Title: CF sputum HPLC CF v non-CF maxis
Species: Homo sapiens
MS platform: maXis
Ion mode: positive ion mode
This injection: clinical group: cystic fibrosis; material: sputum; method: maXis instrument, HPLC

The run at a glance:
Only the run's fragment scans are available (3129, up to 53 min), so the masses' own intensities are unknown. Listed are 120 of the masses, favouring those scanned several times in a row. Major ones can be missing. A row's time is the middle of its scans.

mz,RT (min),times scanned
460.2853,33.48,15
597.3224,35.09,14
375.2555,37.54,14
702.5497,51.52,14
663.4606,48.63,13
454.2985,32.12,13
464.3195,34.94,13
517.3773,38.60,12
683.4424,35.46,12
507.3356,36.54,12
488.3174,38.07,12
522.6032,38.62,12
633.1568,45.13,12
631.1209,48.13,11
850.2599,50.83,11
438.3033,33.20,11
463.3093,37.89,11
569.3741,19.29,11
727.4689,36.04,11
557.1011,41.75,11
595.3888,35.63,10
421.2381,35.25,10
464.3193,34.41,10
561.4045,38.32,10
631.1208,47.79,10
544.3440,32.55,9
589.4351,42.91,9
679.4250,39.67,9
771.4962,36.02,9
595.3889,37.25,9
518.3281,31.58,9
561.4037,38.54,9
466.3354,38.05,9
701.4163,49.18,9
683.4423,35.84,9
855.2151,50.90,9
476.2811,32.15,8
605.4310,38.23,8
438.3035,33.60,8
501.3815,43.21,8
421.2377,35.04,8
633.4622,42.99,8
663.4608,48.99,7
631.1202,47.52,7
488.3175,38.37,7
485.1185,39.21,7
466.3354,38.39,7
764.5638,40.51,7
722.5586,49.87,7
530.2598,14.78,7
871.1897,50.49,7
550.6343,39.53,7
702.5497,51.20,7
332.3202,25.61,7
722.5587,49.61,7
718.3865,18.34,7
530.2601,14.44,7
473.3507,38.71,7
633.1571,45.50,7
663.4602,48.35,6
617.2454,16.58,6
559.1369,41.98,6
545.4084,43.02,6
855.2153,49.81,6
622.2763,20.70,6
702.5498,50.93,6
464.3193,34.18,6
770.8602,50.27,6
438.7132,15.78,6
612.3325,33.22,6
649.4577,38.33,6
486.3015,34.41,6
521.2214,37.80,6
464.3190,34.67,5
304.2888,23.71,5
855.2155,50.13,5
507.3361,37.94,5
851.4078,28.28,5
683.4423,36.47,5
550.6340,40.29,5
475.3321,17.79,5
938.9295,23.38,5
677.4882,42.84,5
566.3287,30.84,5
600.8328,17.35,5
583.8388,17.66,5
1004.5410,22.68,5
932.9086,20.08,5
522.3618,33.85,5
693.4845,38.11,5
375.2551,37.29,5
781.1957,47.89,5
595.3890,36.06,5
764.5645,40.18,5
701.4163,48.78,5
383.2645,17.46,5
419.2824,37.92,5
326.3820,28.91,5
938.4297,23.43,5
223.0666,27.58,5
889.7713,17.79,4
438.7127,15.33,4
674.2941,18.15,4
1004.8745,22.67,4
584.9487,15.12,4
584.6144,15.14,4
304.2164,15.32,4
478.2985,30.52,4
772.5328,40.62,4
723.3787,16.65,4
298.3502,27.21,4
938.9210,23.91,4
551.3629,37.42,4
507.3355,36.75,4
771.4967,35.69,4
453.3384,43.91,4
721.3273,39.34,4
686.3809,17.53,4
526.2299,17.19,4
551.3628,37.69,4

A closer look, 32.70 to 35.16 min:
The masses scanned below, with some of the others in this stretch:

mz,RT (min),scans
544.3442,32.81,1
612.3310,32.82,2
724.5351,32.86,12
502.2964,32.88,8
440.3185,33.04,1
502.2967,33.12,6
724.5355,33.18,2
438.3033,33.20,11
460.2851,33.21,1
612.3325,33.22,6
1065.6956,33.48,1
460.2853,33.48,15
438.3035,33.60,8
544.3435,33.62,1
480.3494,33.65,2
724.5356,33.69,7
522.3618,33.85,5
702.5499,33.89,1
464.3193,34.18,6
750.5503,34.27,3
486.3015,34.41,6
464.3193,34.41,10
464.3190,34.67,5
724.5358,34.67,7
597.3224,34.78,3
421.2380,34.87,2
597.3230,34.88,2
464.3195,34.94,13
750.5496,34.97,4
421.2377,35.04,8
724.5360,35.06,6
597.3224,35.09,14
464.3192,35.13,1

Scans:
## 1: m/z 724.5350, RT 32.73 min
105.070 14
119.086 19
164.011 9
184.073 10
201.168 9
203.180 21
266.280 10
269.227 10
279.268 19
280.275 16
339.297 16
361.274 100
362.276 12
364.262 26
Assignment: Likely formula C41H74NO7P ([M+H]+, ion C41H75NO7P+). Confidence 0.88. Class: Glycerophospholipids. A better scan would help confirm this.

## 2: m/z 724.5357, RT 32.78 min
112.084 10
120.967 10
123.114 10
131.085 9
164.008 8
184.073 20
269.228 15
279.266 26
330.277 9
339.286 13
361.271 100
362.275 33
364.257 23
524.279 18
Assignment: Likely formula C41H74NO7P ([M+H]+, ion C41H75NO7P+). Confidence 0.91. Class: Glycerophospholipids. A better scan would help confirm this.

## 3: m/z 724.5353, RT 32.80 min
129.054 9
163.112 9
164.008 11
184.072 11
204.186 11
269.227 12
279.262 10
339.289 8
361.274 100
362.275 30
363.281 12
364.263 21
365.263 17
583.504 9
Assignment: Likely formula C41H74NO7P ([M+H]+, ion C41H75NO7P+). Confidence 0.92. Class: Glycerophospholipids. A better scan would help confirm this.

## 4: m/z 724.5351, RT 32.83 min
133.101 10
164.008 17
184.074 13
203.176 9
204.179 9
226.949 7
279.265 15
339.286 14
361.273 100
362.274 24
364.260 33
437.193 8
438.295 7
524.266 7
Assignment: Likely formula C41H74NO7P ([M+H]+, ion C41H75NO7P+). Confidence 0.94. Class: Glycerophospholipids.

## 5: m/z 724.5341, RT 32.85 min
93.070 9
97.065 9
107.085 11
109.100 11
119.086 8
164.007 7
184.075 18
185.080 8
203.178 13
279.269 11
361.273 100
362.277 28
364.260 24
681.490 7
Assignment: Tentative composition C41H75NO7P+. Confidence 0.75. Class: Glycerophospholipids.

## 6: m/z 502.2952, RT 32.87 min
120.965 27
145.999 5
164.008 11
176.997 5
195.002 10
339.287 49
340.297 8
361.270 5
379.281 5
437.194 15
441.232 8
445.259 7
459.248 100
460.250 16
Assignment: Likely formula C23H46NO7P ([M+Na]+, ion C23H46NNaO7P+). Confidence 0.94. Class: Glycerophospholipids.

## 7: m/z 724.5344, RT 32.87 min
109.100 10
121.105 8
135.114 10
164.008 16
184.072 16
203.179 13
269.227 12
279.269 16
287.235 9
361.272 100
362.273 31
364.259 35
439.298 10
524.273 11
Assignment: Likely formula C41H74NO7P ([M+H]+, ion C41H75NO7P+). Confidence 0.80. Class: Glycerophospholipids.

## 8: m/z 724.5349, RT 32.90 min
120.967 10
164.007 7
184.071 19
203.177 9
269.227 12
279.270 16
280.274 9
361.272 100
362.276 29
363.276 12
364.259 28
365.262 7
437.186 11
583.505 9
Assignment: Likely formula C41H74NO7P ([M+H]+, ion C41H75NO7P+). Confidence 0.94. Class: Glycerophospholipids.

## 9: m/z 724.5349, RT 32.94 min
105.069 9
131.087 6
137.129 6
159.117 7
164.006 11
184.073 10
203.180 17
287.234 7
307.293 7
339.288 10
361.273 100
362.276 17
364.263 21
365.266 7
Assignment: Likely formula C41H74NO7P ([M+H]+, ion C41H75NO7P+). Confidence 0.91. Class: Glycerophospholipids. A better scan would help confirm this.

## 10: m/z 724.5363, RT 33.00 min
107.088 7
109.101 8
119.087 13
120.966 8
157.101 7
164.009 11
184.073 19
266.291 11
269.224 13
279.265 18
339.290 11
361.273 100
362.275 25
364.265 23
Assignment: Likely formula C41H74NO7P ([M+H]+, ion C41H75NO7P+). Confidence 0.94. Class: Glycerophospholipids.

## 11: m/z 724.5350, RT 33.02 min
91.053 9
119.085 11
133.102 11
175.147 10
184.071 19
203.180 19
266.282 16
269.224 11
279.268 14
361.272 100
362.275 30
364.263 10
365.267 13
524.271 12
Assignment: Likely formula C41H74NO7P ([M+H]+, ion C41H75NO7P+). Confidence 0.93. Class: Glycerophospholipids. A better scan would help confirm this.

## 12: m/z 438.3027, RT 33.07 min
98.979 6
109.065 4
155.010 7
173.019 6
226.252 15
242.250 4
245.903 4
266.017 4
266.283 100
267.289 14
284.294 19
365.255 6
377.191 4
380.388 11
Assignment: Likely formula C21H44NO6P ([M+H]+, ion C21H45NO6P+). Confidence 0.90. Class: Glycerophospholipids. A better scan would help confirm this.

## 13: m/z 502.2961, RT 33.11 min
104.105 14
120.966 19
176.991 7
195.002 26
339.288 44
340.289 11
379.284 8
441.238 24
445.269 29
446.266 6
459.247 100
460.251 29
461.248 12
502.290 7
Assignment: Likely formula C23H46NO7P ([M+Na]+, ion C23H46NNaO7P+). Confidence 0.92. Class: Glycerophospholipids. A better scan would help confirm this.

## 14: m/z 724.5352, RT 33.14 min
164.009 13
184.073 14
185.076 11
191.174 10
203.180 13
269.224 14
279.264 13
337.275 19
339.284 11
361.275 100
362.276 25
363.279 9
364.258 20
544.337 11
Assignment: Composition C41H75NO7P+; not identified further. Confidence 0.94. Class: Glycerophospholipids. A better scan would help confirm this.

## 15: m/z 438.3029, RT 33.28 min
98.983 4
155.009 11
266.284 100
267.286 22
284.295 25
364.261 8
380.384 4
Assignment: Likely formula C21H44NO6P ([M+H]+, ion C21H45NO6P+). Confidence 0.95. Class: Glycerophospholipids.

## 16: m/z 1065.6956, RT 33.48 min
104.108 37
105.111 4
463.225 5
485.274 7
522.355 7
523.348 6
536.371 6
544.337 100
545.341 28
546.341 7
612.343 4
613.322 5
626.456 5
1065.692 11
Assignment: Composition C52H104N2NaO14P2+; not identified further. Much of the strong signal is not assigned to this ion.

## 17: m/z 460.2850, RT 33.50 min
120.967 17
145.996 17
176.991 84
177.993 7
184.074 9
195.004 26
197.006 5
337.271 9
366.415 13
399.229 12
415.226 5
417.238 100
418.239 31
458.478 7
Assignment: Likely formula C21H44NO6P ([M+Na]+, ion C21H44NNaO6P+). A better scan would help confirm this. Confidence 0.76.

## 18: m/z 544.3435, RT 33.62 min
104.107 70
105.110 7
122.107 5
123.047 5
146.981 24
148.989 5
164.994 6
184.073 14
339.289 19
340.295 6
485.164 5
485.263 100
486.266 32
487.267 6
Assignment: Tentatively the lipid LPC 18:1 (C26H52NO7P, [M+Na]+). Confidence 0.57.

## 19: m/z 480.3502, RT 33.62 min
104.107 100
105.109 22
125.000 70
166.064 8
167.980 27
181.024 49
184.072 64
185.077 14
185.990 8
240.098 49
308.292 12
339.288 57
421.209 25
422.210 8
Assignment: Likely formula C24H50NO6P ([M+H]+, ion C24H51NO6P+). Confidence 0.91. Class: Glycerophospholipids.

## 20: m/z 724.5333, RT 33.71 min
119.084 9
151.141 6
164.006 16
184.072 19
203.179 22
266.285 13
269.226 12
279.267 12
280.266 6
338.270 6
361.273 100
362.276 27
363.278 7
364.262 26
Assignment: Composition C41H75NO7P+; not identified further. Confidence 1.00. Class: Glycerophospholipids.

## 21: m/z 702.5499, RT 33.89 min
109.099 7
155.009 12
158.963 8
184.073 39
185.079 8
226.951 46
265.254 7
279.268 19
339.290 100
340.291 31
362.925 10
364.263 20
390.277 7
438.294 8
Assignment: Tentative composition C39H77NO7P+. Confidence 0.86. Class: Glycerophospholipids.

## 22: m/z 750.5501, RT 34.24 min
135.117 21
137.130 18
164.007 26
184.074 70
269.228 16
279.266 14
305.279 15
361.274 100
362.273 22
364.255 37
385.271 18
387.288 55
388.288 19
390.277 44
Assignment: Tentative composition C43H77NO7P+. Confidence 0.80. Class: Glycerophospholipids.

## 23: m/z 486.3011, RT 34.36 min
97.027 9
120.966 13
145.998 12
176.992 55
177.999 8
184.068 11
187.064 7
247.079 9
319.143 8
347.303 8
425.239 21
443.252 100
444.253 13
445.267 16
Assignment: Probably LPE O-18:2, C23H46NO6P, as [M+Na]+. A better scan would help confirm this. Confidence 0.74.

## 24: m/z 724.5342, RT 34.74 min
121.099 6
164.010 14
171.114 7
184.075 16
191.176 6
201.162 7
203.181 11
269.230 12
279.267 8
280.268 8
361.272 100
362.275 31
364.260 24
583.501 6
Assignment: Likely formula C41H74NO7P ([M+H]+, ion C41H75NO7P+). Confidence 0.95. Class: Glycerophospholipids.

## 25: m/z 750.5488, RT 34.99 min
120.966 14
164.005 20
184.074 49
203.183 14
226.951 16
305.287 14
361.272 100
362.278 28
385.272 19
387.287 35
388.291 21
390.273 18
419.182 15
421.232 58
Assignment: Tentative composition C43H77NO7P+. Confidence 0.83. Class: Glycerophospholipids.

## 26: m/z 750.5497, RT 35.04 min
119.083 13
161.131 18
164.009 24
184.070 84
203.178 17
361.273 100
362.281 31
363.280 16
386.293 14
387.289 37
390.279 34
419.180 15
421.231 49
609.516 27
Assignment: Tentative composition C43H77NO7P+. Confidence 0.75. Class: Glycerophospholipids.

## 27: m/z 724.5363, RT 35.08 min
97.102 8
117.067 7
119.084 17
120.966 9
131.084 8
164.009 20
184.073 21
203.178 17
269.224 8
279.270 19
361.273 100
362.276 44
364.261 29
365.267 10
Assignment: Likely formula C41H74NO7P ([M+H]+, ion C41H75NO7P+). Confidence 0.95. Class: Glycerophospholipids.

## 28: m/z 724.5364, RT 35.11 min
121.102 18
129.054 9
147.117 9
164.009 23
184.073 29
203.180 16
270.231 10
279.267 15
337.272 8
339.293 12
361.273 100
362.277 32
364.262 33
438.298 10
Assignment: Likely formula C41H74NO7P ([M+H]+, ion C41H75NO7P+). Confidence 0.95. Class: Glycerophospholipids.

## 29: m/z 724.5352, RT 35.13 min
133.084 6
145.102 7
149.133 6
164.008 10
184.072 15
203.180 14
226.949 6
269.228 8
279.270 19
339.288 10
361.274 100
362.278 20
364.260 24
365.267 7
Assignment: Likely formula C41H74NO7P ([M+H]+, ion C41H75NO7P+). Confidence 0.92. Class: Glycerophospholipids. A better scan would help confirm this.

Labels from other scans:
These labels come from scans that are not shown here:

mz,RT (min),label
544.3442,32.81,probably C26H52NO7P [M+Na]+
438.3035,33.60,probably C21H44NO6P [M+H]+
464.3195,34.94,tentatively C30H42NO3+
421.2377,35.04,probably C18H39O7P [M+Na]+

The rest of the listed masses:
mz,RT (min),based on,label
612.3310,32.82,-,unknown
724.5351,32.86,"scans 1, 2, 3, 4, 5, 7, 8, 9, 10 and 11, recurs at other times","probably C41H74NO7P [M+H]+ (perhaps background, or a peak's tail)"
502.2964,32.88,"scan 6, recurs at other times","probably C23H46NO7P [M+Na]+ (perhaps background, or a peak's tail)"
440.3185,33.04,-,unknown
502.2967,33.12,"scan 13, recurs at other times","probably C23H46NO7P [M+Na]+ (perhaps background, or a peak's tail)"
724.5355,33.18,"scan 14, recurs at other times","probably C41H75NO7P+ (perhaps background, or a peak's tail)"
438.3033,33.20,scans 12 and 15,probably C21H44NO6P [M+H]+
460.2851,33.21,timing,probably [M+Na]+ of the molecule that gives 438.3033 (C21H44NO6P)
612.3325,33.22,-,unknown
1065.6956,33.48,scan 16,probably C52H104N2NaO14P2+ (the spectrum may be mixed)
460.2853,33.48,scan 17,probably C21H44NO6P [M+Na]+
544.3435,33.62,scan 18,"tentatively LPC 18:1, C26H52NO7P [M+Na]+"
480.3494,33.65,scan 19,probably C24H50NO6P [M+H]+
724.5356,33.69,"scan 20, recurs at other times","C41H75NO7P+ (perhaps background, or a peak's tail)"
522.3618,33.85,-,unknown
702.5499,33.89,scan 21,tentatively C39H77NO7P+
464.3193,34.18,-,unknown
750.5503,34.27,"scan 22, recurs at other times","tentatively C43H77NO7P+ (perhaps background, or a peak's tail)"
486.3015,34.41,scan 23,"likely LPE O-18:2, C23H46NO6P [M+Na]+"
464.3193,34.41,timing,probably [M+H]+ of the molecule that gives 486.3015 (likely LPE O-18:2)
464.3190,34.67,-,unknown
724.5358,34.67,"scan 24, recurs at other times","probably C41H74NO7P [M+H]+ (perhaps background, or a peak's tail)"
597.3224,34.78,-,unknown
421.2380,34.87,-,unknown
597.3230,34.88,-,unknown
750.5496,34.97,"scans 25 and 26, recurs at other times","tentatively C43H77NO7P+ (perhaps background, or a peak's tail)"
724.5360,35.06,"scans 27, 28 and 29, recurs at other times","probably C41H74NO7P [M+H]+ (perhaps background, or a peak's tail)"
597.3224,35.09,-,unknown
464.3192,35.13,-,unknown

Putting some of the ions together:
- At 33.20 min, 2 masses probably come from one molecule, C21H44NO6P: 438.3033 [M+H]+ and 460.2851 [M+Na]+.
- At 34.41 min, 2 masses probably come from one molecule, likely LPE O-18:2 (C23H46NO6P): 486.3015 [M+Na]+ and 464.3193 [M+H]+.